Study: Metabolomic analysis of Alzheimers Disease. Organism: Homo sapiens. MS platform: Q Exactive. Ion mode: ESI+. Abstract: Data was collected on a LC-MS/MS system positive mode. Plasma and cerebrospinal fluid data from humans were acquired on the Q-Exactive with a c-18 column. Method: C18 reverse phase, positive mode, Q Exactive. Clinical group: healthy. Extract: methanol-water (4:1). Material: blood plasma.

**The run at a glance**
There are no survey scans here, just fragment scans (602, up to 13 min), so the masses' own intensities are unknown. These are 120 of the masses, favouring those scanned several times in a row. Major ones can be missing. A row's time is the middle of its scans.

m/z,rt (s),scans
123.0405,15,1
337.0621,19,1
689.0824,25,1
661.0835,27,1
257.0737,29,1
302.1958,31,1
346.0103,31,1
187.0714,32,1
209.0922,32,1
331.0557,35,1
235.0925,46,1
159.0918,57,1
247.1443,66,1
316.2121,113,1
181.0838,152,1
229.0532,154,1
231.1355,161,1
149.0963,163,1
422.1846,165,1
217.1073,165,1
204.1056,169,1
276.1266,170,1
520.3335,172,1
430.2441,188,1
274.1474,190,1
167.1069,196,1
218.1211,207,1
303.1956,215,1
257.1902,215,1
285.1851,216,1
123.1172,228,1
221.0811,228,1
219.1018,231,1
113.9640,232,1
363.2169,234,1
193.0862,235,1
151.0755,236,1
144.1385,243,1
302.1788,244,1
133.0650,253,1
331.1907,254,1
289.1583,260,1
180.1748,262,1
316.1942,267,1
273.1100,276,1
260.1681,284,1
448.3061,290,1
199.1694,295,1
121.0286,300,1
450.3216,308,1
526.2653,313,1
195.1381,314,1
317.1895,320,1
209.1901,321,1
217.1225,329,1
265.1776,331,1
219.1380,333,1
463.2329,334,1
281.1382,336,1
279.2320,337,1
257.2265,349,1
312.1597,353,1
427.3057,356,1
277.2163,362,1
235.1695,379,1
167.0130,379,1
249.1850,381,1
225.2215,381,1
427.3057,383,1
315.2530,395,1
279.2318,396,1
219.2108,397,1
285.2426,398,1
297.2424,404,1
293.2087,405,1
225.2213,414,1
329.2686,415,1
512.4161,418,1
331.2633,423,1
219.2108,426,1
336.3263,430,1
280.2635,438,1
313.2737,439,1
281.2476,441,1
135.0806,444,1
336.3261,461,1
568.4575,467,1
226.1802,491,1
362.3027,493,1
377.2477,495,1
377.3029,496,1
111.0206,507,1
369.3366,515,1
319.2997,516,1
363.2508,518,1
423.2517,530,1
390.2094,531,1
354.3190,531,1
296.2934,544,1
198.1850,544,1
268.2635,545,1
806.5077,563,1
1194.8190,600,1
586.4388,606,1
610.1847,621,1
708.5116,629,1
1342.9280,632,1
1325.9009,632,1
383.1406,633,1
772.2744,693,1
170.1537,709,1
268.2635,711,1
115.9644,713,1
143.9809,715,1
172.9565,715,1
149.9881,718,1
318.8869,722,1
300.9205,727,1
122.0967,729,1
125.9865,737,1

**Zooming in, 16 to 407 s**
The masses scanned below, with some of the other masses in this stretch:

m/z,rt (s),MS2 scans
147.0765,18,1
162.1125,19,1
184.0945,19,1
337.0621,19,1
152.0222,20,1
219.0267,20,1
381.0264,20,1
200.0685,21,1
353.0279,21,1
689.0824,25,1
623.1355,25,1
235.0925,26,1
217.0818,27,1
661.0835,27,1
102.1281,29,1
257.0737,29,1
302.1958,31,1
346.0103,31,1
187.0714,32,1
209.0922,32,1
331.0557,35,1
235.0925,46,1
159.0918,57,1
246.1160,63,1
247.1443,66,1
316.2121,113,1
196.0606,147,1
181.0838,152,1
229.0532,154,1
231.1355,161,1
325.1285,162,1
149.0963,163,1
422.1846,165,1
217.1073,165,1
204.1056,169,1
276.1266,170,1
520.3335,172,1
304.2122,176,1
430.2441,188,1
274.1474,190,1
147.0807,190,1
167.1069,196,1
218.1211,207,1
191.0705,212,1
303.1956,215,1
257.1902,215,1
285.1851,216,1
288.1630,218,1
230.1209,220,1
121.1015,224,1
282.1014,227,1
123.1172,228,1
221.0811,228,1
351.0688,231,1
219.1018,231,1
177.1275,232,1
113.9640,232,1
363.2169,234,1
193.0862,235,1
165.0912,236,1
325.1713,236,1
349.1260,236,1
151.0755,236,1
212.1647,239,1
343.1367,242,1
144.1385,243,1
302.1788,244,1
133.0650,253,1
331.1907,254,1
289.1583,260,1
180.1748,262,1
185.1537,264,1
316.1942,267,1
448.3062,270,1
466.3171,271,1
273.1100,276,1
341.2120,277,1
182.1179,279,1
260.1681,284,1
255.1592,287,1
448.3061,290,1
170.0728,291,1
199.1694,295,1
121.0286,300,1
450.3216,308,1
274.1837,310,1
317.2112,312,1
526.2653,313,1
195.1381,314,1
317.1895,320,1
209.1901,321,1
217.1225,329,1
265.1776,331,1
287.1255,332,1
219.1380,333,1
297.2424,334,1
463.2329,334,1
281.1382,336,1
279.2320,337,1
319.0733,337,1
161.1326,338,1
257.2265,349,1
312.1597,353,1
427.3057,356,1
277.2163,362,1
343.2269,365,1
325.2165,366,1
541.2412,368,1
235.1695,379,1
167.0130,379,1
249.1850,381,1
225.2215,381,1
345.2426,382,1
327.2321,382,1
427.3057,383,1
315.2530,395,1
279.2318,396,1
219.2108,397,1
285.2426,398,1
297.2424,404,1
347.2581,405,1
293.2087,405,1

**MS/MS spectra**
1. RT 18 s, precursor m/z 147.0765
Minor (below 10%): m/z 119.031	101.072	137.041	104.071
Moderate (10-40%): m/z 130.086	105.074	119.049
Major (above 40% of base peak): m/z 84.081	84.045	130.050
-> Ion formula C5H11N2O3+; adduct and structure open. Confidence 1.00. Likely class: Carboxylic acids and derivatives.
Annotated peaks: 130.050 C5H8NO3+ (loss of NH3); 104.071 C4H10NO2+ (loss of HNCO); 101.072 C4H9N2O+ (loss of CH2O2); 84.045 C4H6NO+ (loss of CH5NO2)

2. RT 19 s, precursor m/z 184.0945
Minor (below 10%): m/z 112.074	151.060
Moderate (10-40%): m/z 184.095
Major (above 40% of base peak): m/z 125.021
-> [M+Na]+ of C7H15NO3; best candidate, uncertain: Carnitine, C[N+](C)(C)CC(O)CC(=O)O. Confidence 0.62.
Annotated peaks: 184.095 C7H15NNaO3+ (precursor); 125.021 C4H6NaO3+ (loss of C3H9N)
Chance of each structure for C7H16NO3 [M+Na]+: Carnitine, C[N+](C)(C)CC(O)CC(=O)O 0.62; none of these 0.38

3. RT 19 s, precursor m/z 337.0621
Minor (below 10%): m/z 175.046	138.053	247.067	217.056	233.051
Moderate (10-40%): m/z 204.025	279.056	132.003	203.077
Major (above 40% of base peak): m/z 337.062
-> Ranked ion formulas (unconfirmed): C16H14N2NaO3S+, score 0.08.

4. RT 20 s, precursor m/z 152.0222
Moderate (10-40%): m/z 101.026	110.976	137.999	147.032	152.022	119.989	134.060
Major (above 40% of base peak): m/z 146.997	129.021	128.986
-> Unknown.

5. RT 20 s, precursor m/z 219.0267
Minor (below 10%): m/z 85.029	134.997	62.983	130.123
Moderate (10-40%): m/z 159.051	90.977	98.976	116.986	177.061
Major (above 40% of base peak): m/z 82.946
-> By mass alone: 85.029 C4H5O2+.

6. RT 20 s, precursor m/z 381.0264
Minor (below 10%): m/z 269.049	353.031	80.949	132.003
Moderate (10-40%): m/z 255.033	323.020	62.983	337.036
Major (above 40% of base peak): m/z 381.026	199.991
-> Tentative composition C14H10ClF4N2O4+.

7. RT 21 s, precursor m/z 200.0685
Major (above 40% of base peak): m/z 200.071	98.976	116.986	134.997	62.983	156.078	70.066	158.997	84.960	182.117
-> Comes out with scan 2, and together they fit one molecule, C7H15NO3, as [M+Na]+ there and [M+K]+ here. That would make the ion C7H15KNO3+.

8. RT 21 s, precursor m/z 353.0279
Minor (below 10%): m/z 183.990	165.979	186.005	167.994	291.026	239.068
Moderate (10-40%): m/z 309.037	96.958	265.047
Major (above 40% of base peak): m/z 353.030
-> Probably not a sample metabolite as such: calcium adduct ion, CaC10H14N2O8Na+. Confidence 0.81.

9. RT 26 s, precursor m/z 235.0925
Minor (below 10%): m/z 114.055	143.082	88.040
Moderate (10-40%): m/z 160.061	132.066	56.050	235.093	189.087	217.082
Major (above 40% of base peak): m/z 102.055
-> Likely Ethylenediaminetriacetic acid, O=C(O)CNCCN(CC(=O)O)CC(=O)O (C8H14N2O6, [M+H]+). Confidence 0.71. Likely class: Carboxylic acids and derivatives.
Annotated peaks: 235.093 C8H15N2O6+ (precursor); 217.082 C8H13N2O5+ (loss of H2O); 189.087 C7H13N2O4+ (loss of CH2O2); 160.061 C6H10NO4+ (loss of C2H5NO2); 132.066 C5H10NO3+; 102.055 C4H8NO2+; 56.050 C3H6N+
Chance of each structure for C8H14N2O6 [M+H]+: Ethylenediaminetriacetic acid, O=C(O)CNCCN(CC(=O)O)CC(=O)O 0.71; none of these 0.29

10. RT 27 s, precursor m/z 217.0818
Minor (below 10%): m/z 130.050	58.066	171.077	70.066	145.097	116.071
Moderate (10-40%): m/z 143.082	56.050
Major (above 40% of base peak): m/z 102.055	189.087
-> Appears at about the same time as scan 9, and together they fit one molecule, C8H14N2O6, as [M+H]+ there and [M+H-H2O]+ here. The ion is then C8H13N2O5+.
Annotated peaks: 189.087 C7H13N2O4+ (loss of CO); 171.077 C7H11N2O3+ (loss of CH2O2); 145.097 C6H13N2O2+ (loss of C2O3); 143.082 C6H11N2O2+ (loss of C2H2O3); 130.050 C5H8NO3+ (loss of C3H5NO2); 102.055 C4H8NO2+; 70.066 C4H8N+; 58.066 C3H8N+; 56.050 C3H6N+
Chance of each structure: 2-[4-(carboxymethyl)-3-oxopiperazin-1-yl]acetic acid, O=C(O)CN1CCN(CC(=O)O)C(=O)C1 as [M+H]+ 0.29; Ethylenediaminetriacetic acid, O=C(O)CNCCN(CC(=O)O)CC(=O)O as [M+H-H2O]+ 0.18; none of these 0.53

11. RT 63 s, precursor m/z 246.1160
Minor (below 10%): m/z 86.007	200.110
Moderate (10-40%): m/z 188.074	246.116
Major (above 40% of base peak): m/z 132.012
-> C11H20NO3S+; most likely C11H19NO3S as [M+H]+. No structure assigned. Confidence 0.98. Likely class: Carboxylic acids and derivatives.
Annotated peaks: 246.116 C11H20NO3S+ (precursor); 188.074 C8H14NO2S+ (loss of C3H6O); 132.012 C4H6NO2S+; 86.007 C3H4NS+

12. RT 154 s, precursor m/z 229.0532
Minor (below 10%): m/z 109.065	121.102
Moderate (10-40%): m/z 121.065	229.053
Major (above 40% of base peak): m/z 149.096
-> Formula only (level 4): C10H12O4S, [M+H]+.
Annotated peaks: 229.053 C10H13O4S+ (precursor); 149.096 C10H13O+ (loss of SO3); 121.065 C8H9O+; 109.065 C7H9O+

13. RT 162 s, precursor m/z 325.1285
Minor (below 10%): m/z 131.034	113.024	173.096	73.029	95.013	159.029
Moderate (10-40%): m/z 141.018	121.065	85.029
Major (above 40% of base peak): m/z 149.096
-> Ion formula C16H21O7+; adduct and structure open. Confidence 0.99. Likely class: Organooxygen compounds.
Annotated peaks: 173.096 C12H13O+; 159.029 C6H7O5+; 149.096 C10H13O+; 141.018 C6H5O4+; 131.034 C5H7O4+; 121.065 C8H9O+; 113.024 C5H5O3+; 95.013 C5H3O2+; 85.029 C4H5O2+; 73.029 C3H5O2+

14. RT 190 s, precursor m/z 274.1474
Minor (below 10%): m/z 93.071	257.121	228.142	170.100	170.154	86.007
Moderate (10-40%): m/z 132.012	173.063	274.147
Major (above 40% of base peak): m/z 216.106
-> C13H24NO3S+; most likely C13H23NO3S as [M+H]+. No structure assigned. Confidence 0.93. Likely class: Carboxylic acids and derivatives.
Annotated peaks: 274.147 C13H24NO3S+ (precursor); 257.121 C13H21O3S+ (loss of NH3); 228.142 C12H22NOS+ (loss of CH2O2); 216.106 C10H18NO2S+ (loss of C3H6O); 173.063 C8H13O2S+; 170.154 C10H20NO+; 170.100 C9H16NS+; 132.012 C4H6NO2S+; 93.071 C7H9+; 86.007 C3H4NS+

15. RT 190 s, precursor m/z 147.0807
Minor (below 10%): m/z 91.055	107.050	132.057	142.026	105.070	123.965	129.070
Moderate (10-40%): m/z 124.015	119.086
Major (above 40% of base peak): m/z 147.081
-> Ion formula C10H11O+; adduct and structure open. Confidence 1.00.
Annotated peaks: 147.081 C10H11O+ (precursor); 132.057 C9H8O+•; 129.070 C10H9+ (loss of H2O); 119.086 C9H11+ (loss of CO); 107.050 C7H7O+ (loss of C3H4); 105.070 C8H9+ (loss of C2H2O); 91.055 C7H7+ (loss of C3H4O)

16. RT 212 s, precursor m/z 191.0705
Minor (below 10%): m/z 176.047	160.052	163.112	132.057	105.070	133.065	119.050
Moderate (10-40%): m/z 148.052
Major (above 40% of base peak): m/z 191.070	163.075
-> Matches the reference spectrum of 3,4-Dimethoxycinnamic acid. Formula C11H12O4, ion [M+H-H2O]+, structure COc1ccc(C=CC(=O)O)cc1OC. (Phenylpropanoids and polyketides > Cinnamic acids and derivatives).
Annotated peaks: 191.070 C11H11O3+ (precursor); 176.047 C10H8O3+•; 163.075 C10H11O2+ (loss of CO); 148.052 C9H8O2+•; 133.065 C9H9O+ (loss of C2H2O2); 119.050 C8H7O+ (loss of C3H4O2); 105.070 C8H9+ (loss of C3H2O3)

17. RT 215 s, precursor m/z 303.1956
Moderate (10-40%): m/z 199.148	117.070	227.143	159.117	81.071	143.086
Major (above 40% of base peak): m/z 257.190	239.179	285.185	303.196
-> Level 3: related to the [M+H]+ ion of Damsin, C=C1C(=O)OC2C1CCC(C)C1CCC(=O)C12C, with +C4H6 (+54.0470 Da). That gives C19H26O3 ([M+H]+). Treat the relationship as a lead only.
Annotated peaks: 303.196 C19H27O3+ (precursor); 285.185 C19H25O2+ (loss of H2O); 257.190 C18H25O+ (loss of CH2O2); 239.179 C18H23+ (loss of CH2O2 + H2O); 227.143 C16H19O+ (loss of C3H8O2); 199.148 C15H19+; 159.117 C12H15+; 143.086 C11H11+; 117.070 C9H9+; 81.071 C6H9+

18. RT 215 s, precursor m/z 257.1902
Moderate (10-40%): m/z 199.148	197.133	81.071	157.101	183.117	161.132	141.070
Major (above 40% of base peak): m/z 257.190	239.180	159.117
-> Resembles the [M+H-H2O]+ spectrum of Dehydroepiandrosterone (CC12CCC3C(CC=C4CC(O)CCC43C)C1CCC2=O, m/z 271.2056); the precursor differs by -CH2. That gives C18H25O+. The scaffold is a hypothesis.
Annotated peaks: 257.190 C18H25O+ (precursor); 239.180 C18H23+ (loss of H2O); 199.148 C15H19+ (loss of C3H6O); 197.133 C15H17+ (loss of C3H8O); 183.117 C14H15+ (loss of C4H10O); 161.132 C12H17+ (loss of C6H8O); 159.117 C12H15+ (loss of C6H10O); 157.101 C12H13+; 141.070 C11H9+; 81.071 C6H9+

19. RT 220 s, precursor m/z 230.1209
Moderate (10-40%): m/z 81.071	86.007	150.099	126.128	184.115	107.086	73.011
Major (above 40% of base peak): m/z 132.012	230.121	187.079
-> Ion formula C11H20NO2S+; adduct and structure open. Confidence 0.97. Likely class: Carboxylic acids and derivatives.
Annotated peaks: 230.121 C11H20NO2S+ (precursor); 187.079 C9H15O2S+ (loss of C2H5N); 184.115 C10H18NS+ (loss of CH2O2); 132.012 C4H6NO2S+ (loss of C7H14); 126.128 C8H16N+; 107.086 C8H11+; 86.007 C3H4NS+; 81.071 C6H9+; 73.011 C3H5S+
Chance of each structure for C11H19NO2S [M+H]+: CCCCC=CCC1NC(C(=O)O)CS1 (in silico) 0.21; none of these 0.79

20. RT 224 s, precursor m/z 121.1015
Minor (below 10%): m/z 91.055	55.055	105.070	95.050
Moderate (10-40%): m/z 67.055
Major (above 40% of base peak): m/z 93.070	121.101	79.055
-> Ion formula C9H13+; adduct and structure open. Confidence 1.00.
Annotated peaks: 121.101 C9H13+ (precursor); 105.070 C8H9+ (loss of CH4); 93.070 C7H9+ (loss of C2H4); 91.055 C7H7+ (loss of C2H6); 79.055 C6H7+ (loss of C3H6); 67.055 C5H7+ (loss of C4H6); 55.055 C4H7+ (loss of C5H6)
Chance of each structure for C9H14O [M+H-H2O]+: cyclonona-2,6-dien-1-ol, OC1C=CCCC=CCC1 0.06; nona-3,5,7-trien-2-ol, CC=CC=CC=CC(C)O 0.03; none of these 0.91

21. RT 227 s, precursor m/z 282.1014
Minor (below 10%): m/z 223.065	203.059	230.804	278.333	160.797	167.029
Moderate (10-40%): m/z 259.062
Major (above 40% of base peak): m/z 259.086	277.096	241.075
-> Likely metal adduct ion. Confidence 0.75.

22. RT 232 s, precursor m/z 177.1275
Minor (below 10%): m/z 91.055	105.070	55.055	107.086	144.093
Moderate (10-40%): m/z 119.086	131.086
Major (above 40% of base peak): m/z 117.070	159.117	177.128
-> Ion formula C12H17O+; adduct and structure open. Confidence 1.00.
Annotated peaks: 177.128 C12H17O+ (precursor); 159.117 C12H15+ (loss of H2O); 131.086 C10H11+ (loss of C2H6O); 119.086 C9H11+ (loss of C3H6O); 117.070 C9H9+ (loss of C3H8O); 107.086 C8H11+ (loss of C4H6O); 105.070 C8H9+ (loss of C4H8O); 91.055 C7H7+ (loss of C5H10O); 55.055 C4H7+

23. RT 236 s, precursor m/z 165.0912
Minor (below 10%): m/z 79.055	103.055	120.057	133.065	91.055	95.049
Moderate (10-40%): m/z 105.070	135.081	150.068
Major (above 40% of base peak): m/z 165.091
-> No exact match. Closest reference: 1-acetyl-2,4-dimethoxybenzene, COc1ccc(C(C)=O)c(OC)c1 ([M+H-H2O]+ 163.0754), shifted by +2.0157 (+H2). That gives C10H13O2+. Suggests two more hydrogens (a reduced form). The formula is firmer than the structure.
Annotated peaks: 165.091 C10H13O2+ (precursor); 150.068 C9H10O2+•; 135.081 C9H11O+ (loss of CH2O); 133.065 C9H9O+ (loss of CH4O); 120.057 C8H8O+•; 105.070 C8H9+ (loss of C2H4O2); 103.055 C8H7+ (loss of C2H6O2); 95.049 C6H7O+ (loss of C4H6O); 91.055 C7H7+ (loss of C3H6O2); 79.055 C6H7+ (loss of C4H6O2)

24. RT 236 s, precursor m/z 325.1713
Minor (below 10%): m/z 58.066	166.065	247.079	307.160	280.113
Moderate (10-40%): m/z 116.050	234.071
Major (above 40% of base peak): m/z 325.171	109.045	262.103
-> Putatively Citalopram (C20H21FN2O, [M+H]+): CN(C)CCCC1(c2ccc(F)cc2)OCc2cc(C#N)ccc21. (Benzenoids / Benzene and substituted derivatives).
Annotated peaks: 325.171 C20H22FN2O+ (precursor); 280.113 C18H15FNO+ (loss of C2H7N); 262.103 C18H13FN+; 166.065 C12H8N+; 116.050 C8H6N+; 109.045 C7H6F+ fluorobenzyl; 58.066 C3H8N+ dimethyliminium

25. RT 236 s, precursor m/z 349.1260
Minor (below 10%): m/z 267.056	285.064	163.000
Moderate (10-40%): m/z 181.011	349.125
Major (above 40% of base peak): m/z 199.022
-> Tentative composition C16H22NaO7+. Confidence 0.90.
Annotated peaks: 349.125 C16H22NaO7+ (precursor); 199.022 C6H8NaO6+; 181.011 C6H6NaO5+

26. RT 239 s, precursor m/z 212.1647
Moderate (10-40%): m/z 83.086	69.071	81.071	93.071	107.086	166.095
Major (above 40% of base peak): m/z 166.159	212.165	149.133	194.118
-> Ion formula C12H22NO2+; adduct and structure open. Confidence 1.00.
Annotated peaks: 212.165 C12H22NO2+ (precursor); 166.159 C11H20N+ (loss of CH2O2); 149.133 C11H17+ (loss of CH5NO2); 107.086 C8H11+; 93.071 C7H9+; 83.086 C6H11+; 81.071 C6H9+; 69.071 C5H9+

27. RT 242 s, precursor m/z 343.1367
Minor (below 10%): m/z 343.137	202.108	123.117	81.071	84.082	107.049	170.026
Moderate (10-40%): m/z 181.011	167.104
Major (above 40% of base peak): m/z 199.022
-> C14H24NaO8+; most likely C14H24O8 as [M+Na]+. No structure assigned. Confidence 0.97. Likely class: Organooxygen compounds.
Annotated peaks: 343.137 C14H24NaO8+ (precursor); 199.022 C6H8NaO6+; 181.011 C6H6NaO5+; 167.104 C8H16NaO2+; 123.117 C9H15+
Chance of each structure for C14H24O8 [M+Na]+: Valproic acid acyl-glucuronide, CCCC(CCC)C(=O)OC1OC(C(=O)O)C(O)C(O)C1O 0.16; Octanoylglucuronide, CCCCCCCC(=O)OC1OC(C(=O)O)C(O)C(O)C1O 0.04; CCCCC(CC)C(=O)OC1OC(C(=O)O)C(O)C(O)C1O 0.04; none of these 0.76

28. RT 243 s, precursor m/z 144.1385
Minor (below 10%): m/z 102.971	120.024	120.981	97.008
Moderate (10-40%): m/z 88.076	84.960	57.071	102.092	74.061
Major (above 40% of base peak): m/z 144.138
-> C8H18NO+; most likely C8H17NO as [M+H]+. No structure assigned. Confidence 0.92. Likely class: Fatty Acyls.
Annotated peaks: 144.138 C8H18NO+ (precursor); 102.092 C5H12NO+ (loss of C3H6); 88.076 C4H10NO+ (loss of C4H8); 74.061 C3H8NO+ (loss of C5H10); 57.071 C4H9+ (loss of C4H9NO)
Chance of each structure for C8H17NO [M+H]+: Octanamide, CCCCCCCC(N)=O 0.50; 4-ethylhexanamide, CCC(CC)CCC(N)=O 0.03; none of these 0.47

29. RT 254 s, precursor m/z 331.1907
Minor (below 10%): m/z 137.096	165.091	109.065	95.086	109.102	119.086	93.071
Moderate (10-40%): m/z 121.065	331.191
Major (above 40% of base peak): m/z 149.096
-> Ion formula C20H27O4+; adduct and structure open. Confidence 0.95.
Annotated peaks: 331.191 C20H27O4+ (precursor); 165.091 C10H13O2+; 149.096 C10H13O+; 137.096 C9H13O+; 121.065 C8H9O+; 109.065 C7H9O+

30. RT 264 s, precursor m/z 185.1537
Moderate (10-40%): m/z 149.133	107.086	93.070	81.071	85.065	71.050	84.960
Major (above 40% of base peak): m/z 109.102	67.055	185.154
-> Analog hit: 3-hydroxy-4-decenoic acid | CCCCCC=CC(O)CC(=O)O | [M+H-H2O]+ | delta +16.0313 | +CH4. That gives C11H21O2+. The scaffold is a hypothesis.
Annotated peaks: 185.154 C11H21O2+ (precursor); 149.133 C11H17+ (loss of 2 H2O); 109.102 C8H13+ (loss of C3H8O2); 107.086 C8H11+; 93.070 C7H9+; 85.065 C5H9O+; 81.071 C6H9+; 71.050 C4H7O+; 67.055 C5H7+

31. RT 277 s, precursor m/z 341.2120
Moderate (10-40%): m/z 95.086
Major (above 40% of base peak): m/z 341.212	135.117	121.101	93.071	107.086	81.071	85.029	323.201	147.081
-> Ion formula C22H29O3+; adduct and structure open. Confidence 0.99.
Annotated peaks: 341.212 C22H29O3+ (precursor); 323.201 C22H27O2+ (loss of H2O); 147.081 C10H11O+; 135.117 C10H15+; 121.101 C9H13+; 107.086 C8H11+; 95.086 C7H11+; 93.071 C7H9+; 85.029 C4H5O2+; 81.071 C6H9+

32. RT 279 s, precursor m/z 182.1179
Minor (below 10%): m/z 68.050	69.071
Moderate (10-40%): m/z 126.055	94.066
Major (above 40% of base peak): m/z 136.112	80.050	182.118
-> C10H16NO2+; most likely C10H15NO2 as [M+H]+. No structure assigned. Confidence 0.97. Likely class: Carboxylic acids and derivatives.
Annotated peaks: 182.118 C10H16NO2+ (precursor); 136.112 C9H14N+ (loss of CH2O2); 126.055 C6H8NO2+ (loss of C4H8); 94.066 C6H8N+ (loss of C4H8O2); 80.050 C5H6N+; 69.071 C5H9+; 68.050 C4H6N+
Chance of each structure for C10H15NO2 [M+H]+: 4-methyl-2-(1h-pyrrol-1-yl)pentanoic acid, CC(C)CC(C(=O)O)n1cccc1 0.24; 3-methyl-2-pyrrol-1-ylpentanoic acid, CCC(C)C(C(=O)O)n1cccc1 0.06; none of these 0.70

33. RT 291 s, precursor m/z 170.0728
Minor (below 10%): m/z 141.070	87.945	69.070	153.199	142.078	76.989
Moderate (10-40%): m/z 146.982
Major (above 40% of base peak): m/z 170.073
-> Mass differences fit CO to 142.078. By mass alone: 141.070 C11H9+, 69.070 C5H9+.

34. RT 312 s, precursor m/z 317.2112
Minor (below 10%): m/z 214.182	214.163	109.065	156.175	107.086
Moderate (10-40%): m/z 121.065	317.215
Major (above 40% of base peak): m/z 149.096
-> C20H29O3+; most likely C20H28O3 as [M+H]+. No structure assigned. Confidence 0.72.
Annotated peaks: 317.215 C20H29O3+ (precursor); 149.096 C10H13O+; 121.065 C8H9O+; 109.065 C7H9O+
Chance of each structure for C20H28O3 [M+H]+: Cinerin i, CC=CCC1=C(C)C(OC(=O)C2C(C=C(C)C)C2(C)C)CC1=O 0.29; CC(C)C1=CC2=CCC3C(C)(C(=O)O)CCCC3(C)C2CC1=O 0.06; 12-Hydroxydehydroabietic Acid, CC(C)c1cc2c(cc1O)C1(C)CCCC(C)(C(=O)O)C1CC2 0.03; none of these 0.62

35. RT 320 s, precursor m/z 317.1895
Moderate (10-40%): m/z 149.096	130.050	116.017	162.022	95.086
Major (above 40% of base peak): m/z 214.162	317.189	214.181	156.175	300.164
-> C15H29N2O3S+; most likely C15H28N2O3S as [M+H]+. No structure assigned. Confidence 0.96. Likely class: Carboxylic acids and derivatives.
Annotated peaks: 317.189 C15H29N2O3S+ (precursor); 300.164 C15H26NO3S+ (loss of NH3); 214.181 C12H24NO2+; 214.162 C12H24NS+; 162.022 C5H8NO3S+; 156.175 C10H22N+; 149.096 C10H13O+; 130.050 C5H8NO3+; 116.017 C4H6NOS+; 95.086 C7H11+
Chance of each structure for C15H28N2O3S [M+H]+: CCCCCCCCCC1NC(C(=O)NCC(=O)O)CS1 (in silico) 0.22; none of these 0.78

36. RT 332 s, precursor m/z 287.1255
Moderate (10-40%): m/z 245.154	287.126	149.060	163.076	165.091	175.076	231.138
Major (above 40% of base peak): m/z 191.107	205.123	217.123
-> Ion formula C15H20NaO4+; adduct and structure open. Another ion of the same compound would help confirm this. Confidence 0.94.
Annotated peaks: 287.126 C15H20NaO4+ (precursor); 217.123 C14H17O2+ (loss of CH3NaO2); 205.123 C13H17O2+ (loss of C2H3NaO2); 191.107 C12H15O2+ (loss of C3H5NaO2); 175.076 C11H11O2+; 165.091 C10H13O2+; 163.076 C10H11O2+; 149.060 C9H9O2+

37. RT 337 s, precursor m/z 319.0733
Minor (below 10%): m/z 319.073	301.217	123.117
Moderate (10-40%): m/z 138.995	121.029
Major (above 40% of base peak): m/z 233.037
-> C17H15ClO4, seen as [M+H]+; assigned to Fenofibric acid, CC(C)(Oc1ccc(C(=O)c2ccc(Cl)cc2)cc1)C(=O)O. Confidence 0.97. Likely class: Benzene and substituted derivatives.
Annotated peaks: 319.073 C17H16ClO4+ (precursor); 233.037 C13H10ClO2+ (loss of C4H6O2); 138.995 C7H4ClO+; 121.029 C7H5O2+
Chance of each structure for C17H15ClO4 [M+H]+: Fenofibric acid, CC(C)(Oc1ccc(C(=O)c2ccc(Cl)cc2)cc1)C(=O)O 0.97; none of these 0.03

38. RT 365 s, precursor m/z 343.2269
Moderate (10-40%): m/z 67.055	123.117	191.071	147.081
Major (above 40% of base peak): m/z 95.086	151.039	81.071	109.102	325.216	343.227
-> Tentative: 2-Hydroxy-6-[(8Z,11Z)-8,11,14-pentadecatrien-1-yl]benzoic acid (C22H30O3, [M+H]+), C=CCC=CCC=CCCCCCCCc1cccc(O)c1C(=O)O, or a close isomer. The spectrum does not place double bonds or branches. Class: Benzene and substituted derivatives.
Annotated peaks: 343.227 C22H31O3+ (precursor); 325.216 C22H29O2+ (loss of H2O); 191.071 C11H11O3+; 151.039 C8H7O3+; 147.081 C10H11O+; 123.117 C9H15+; 109.102 C8H13+; 95.086 C7H11+; 81.071 C6H9+

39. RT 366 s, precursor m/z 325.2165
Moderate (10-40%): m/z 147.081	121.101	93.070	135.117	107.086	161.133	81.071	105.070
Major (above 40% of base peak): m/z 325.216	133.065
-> Appears at about the same time as scan 38, and the two masses fit one molecule, C22H30O3, as [M+H]+ there and [M+H-H2O]+ here. That would make the ion C22H29O2+.
Annotated peaks: 325.216 C22H29O2+ (precursor); 161.133 C12H17+; 147.081 C10H11O+; 135.117 C10H15+; 133.065 C9H9O+; 121.101 C9H13+; 107.086 C8H11+; 105.070 C8H9+; 93.070 C7H9+; 81.071 C6H9+

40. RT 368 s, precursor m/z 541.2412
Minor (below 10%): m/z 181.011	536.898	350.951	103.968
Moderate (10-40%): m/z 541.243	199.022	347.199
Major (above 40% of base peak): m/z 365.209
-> C28H38NaO9+; most likely C28H38O9 as [M+Na]+. No structure assigned. Confidence 0.96.
Annotated peaks: 541.243 C28H38NaO9+ (precursor); 365.209 C22H30NaO3+; 347.199 C22H28NaO2+; 199.022 C6H8NaO6+

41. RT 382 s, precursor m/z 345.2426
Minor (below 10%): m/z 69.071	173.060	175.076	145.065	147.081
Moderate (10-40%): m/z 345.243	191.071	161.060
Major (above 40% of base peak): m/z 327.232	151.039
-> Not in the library, but it fragments like Ginkgolic acid ii (CCCCCCC=CCCCCCCCCCc1cccc(O)c1C(=O)O) offset by -30.0470 = -C2H6. So [M+H]+ of C22H32O3. The formula is firmer than the structure.
Annotated peaks: 345.243 C22H33O3+ (precursor); 327.232 C22H31O2+ (loss of H2O); 175.076 C11H11O2+; 173.060 C11H9O2+; 161.060 C10H9O2+; 151.039 C8H7O3+; 147.081 C10H11O+; 145.065 C10H9O+; 69.071 C5H9+

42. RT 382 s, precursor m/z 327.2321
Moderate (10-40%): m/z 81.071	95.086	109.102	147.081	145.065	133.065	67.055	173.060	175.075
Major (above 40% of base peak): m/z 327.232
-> Elutes with scan 41, and together they fit one molecule, C22H32O3, as [M+H]+ there and [M+H-H2O]+ here. That would make the ion C22H31O2+.
Annotated peaks: 327.232 C22H31O2+ (precursor); 175.075 C11H11O2+; 173.060 C11H9O2+; 147.081 C10H11O+; 145.065 C10H9O+; 133.065 C9H9O+; 109.102 C8H13+; 95.086 C7H11+; 81.071 C6H9+; 67.055 C5H7+

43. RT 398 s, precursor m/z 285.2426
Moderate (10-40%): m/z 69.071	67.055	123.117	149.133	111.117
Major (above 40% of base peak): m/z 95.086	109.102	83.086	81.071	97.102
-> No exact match. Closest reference: 8-hydroxy-8-(3-octyloxiran-2-yl)octanoic acid, CCCCCCCCC1OC1C(O)CCCCCCC(=O)O ([M+H]+ 315.2530), shifted by -30.0106 (-CH2O). Likely C17H32O3, observed as [M+H]+. The formula is firmer than the structure.
Annotated peaks: 123.117 C9H15+; 111.117 C8H15+; 109.102 C8H13+; 95.086 C7H11+; 83.086 C6H11+; 81.071 C6H9+; 69.071 C5H9+; 67.055 C5H7+

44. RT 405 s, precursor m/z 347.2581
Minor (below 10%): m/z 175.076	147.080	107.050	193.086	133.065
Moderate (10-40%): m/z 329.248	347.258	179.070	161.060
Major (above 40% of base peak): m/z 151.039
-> Ion formula C22H35O3+; adduct and structure open. Confidence 1.00. Likely class: Benzene and substituted derivatives.
Annotated peaks: 347.258 C22H35O3+ (precursor); 329.248 C22H33O2+ (loss of H2O); 193.086 C11H13O3+; 179.070 C10H11O3+; 175.076 C11H11O2+; 161.060 C10H9O2+; 151.039 C8H7O3+; 147.080 C10H11O+; 133.065 C9H9O+; 107.050 C7H7O+

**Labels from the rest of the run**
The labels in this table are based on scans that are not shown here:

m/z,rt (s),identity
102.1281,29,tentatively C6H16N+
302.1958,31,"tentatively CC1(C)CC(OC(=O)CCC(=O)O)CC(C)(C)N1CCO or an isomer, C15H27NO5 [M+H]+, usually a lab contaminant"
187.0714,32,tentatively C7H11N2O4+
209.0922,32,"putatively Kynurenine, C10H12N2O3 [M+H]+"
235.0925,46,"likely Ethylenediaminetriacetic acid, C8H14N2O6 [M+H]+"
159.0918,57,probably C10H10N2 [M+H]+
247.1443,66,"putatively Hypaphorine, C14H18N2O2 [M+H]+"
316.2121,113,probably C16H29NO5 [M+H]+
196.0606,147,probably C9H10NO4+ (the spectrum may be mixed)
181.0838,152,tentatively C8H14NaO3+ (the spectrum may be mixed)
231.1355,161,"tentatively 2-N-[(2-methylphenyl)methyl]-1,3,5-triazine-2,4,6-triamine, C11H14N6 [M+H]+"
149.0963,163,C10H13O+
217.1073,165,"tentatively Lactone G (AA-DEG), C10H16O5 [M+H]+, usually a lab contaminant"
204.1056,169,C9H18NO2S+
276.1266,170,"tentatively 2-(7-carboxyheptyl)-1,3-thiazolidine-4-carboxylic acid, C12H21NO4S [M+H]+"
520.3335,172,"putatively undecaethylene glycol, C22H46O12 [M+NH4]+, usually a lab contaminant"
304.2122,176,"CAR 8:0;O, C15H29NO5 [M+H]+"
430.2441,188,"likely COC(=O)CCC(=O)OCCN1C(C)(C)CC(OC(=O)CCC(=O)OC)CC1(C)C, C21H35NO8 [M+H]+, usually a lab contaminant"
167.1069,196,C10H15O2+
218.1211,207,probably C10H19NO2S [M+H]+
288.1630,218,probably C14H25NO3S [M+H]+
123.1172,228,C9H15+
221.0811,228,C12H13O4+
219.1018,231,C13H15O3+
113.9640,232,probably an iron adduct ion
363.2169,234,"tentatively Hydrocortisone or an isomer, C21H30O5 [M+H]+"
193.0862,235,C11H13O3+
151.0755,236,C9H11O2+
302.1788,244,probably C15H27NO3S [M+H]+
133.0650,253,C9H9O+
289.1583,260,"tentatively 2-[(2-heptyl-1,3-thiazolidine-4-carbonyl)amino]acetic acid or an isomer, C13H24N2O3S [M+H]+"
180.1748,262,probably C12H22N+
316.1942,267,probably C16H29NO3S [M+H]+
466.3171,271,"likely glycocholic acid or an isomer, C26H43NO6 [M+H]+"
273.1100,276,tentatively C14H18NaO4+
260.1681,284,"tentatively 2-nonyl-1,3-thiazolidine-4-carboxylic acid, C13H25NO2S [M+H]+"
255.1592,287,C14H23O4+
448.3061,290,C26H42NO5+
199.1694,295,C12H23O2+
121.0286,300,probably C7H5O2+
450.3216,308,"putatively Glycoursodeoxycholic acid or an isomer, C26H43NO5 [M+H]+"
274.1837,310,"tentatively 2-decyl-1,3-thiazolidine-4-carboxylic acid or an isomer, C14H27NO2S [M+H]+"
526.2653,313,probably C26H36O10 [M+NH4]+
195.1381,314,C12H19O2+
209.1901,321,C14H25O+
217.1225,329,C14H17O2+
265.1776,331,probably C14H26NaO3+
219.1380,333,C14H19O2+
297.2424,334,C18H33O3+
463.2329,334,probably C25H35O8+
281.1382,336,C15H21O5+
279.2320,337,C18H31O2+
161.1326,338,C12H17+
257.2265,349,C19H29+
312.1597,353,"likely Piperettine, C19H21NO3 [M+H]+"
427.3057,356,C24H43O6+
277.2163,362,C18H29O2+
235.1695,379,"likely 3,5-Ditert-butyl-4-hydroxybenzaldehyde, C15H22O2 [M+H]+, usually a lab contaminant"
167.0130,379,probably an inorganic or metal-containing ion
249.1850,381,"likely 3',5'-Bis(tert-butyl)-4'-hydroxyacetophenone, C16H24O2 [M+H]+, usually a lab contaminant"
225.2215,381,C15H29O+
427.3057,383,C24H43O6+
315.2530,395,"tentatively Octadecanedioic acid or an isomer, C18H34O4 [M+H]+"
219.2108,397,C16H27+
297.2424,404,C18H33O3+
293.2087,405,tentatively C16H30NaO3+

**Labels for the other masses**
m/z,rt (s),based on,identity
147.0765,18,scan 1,C5H11N2O3+
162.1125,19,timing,probably [M+H]+ of the molecule that gives 184.0945 (tentatively Carnitine)
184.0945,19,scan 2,"tentatively Carnitine, C7H15NO3 [M+Na]+"
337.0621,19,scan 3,not assigned
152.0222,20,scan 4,not assigned
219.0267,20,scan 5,not assigned
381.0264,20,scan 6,tentatively C14H10ClF4N2O4+
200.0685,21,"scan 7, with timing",probably [M+K]+ of the molecule that gives 184.0945 (tentatively Carnitine)
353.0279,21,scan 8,probably a calcium adduct ion
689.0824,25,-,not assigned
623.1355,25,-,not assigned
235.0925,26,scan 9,"likely Ethylenediaminetriacetic acid, C8H14N2O6 [M+H]+"
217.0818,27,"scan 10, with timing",probably [M+H-H2O]+ of the molecule that gives 235.0925 (likely Ethylenediaminetriacetic acid)
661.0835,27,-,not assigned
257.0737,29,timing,probably [M+Na]+ of the molecule that gives 235.0925 (likely Ethylenediaminetriacetic acid)
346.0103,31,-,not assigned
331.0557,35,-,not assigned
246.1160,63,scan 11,probably C11H19NO3S [M+H]+
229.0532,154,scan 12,probably C10H12O4S [M+H]+
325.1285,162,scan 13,C16H21O7+
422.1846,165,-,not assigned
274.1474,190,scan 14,probably C13H23NO3S [M+H]+
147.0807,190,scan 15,C10H11O+
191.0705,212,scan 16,"putatively 3,4-Dimethoxycinnamic acid, C11H12O4 [M+H-H2O]+"
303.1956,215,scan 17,probably C19H26O3 [M+H]+
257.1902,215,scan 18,C18H25O+
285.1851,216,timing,probably [M+H-H2O]+ of the molecule that gives 303.1956 (C19H26O3)
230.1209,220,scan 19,C11H20NO2S+
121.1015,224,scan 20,C9H13+
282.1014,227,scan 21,probably a metal adduct ion
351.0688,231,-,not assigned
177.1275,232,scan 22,C12H17O+
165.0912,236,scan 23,C10H13O2+
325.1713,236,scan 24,"putatively Citalopram, C20H21FN2O [M+H]+"
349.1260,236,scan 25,tentatively C16H22NaO7+
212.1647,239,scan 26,C12H22NO2+
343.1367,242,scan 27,probably C14H24O8 [M+Na]+
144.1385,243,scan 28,probably C8H17NO [M+H]+
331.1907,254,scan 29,C20H27O4+
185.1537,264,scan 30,C11H21O2+
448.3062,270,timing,probably [M+H-H2O]+ of the molecule that gives 466.3171 (likely glycocholic acid or an isomer)
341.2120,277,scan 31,C22H29O3+
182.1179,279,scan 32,probably C10H15NO2 [M+H]+
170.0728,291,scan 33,not assigned
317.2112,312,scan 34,probably C20H28O3 [M+H]+
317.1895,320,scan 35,probably C15H28N2O3S [M+H]+
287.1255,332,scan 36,probably C15H20NaO4+
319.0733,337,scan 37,"Fenofibric acid, C17H15ClO4 [M+H]+"
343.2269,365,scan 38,"tentatively 2-Hydroxy-6-[(8Z,11Z)-8,11,14-pentadecatrien-1-yl]benzoic acid or an isomer, C22H30O3 [M+H]+"
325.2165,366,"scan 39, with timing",probably [M+H-H2O]+ of the molecule that gives 343.2269 (C22H30O3)
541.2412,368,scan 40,probably C28H38O9 [M+Na]+
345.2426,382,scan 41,probably C22H32O3 [M+H]+
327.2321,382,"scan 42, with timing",probably [M+H-H2O]+ of the molecule that gives 345.2426 (C22H32O3)
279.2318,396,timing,probably [M+H-2H2O]+ of the molecule that gives 315.2530 (tentatively Octadecanedioic acid or an isomer)
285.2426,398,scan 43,probably C17H32O3 [M+H]+
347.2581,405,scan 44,C22H35O3+

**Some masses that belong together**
- At 19 s, 3 masses probably come from one molecule, tentatively Carnitine (C7H15NO3): 184.0945 [M+Na]+, 162.1125 [M+H]+ and 200.0685 [M+K]+.
- At 26 s, 3 masses probably come from one molecule, likely Ethylenediaminetriacetic acid (C8H14N2O6): 235.0925 [M+H]+, 257.0737 [M+Na]+ and 217.0818 [M+H-H2O]+.
- At 215 s, 2 masses probably come from one molecule, C19H26O3: 303.1956 [M+H]+ and 285.1851 [M+H-H2O]+.
- At 271 s, 2 masses probably come from one molecule, likely glycocholic acid or an isomer (C26H43NO6): 466.3171 [M+H]+ and 448.3062 [M+H-H2O]+.
- At 365 s, 2 masses probably come from one molecule, tentatively 2-Hydroxy-6-[(8Z,11Z)-8,11,14-pentadecatrien-1-yl]benzoic acid or an isomer (C22H30O3): 343.2269 [M+H]+ and 325.2165 [M+H-H2O]+.
- At 382 s, 2 masses probably come from one molecule, C22H32O3: 345.2426 [M+H]+ and 327.2321 [M+H-H2O]+.
- At 395 s, 2 masses probably come from one molecule, tentatively Octadecanedioic acid or an isomer (C18H34O4): 315.2530 [M+H]+ and 279.2318 [M+H-2H2O]+.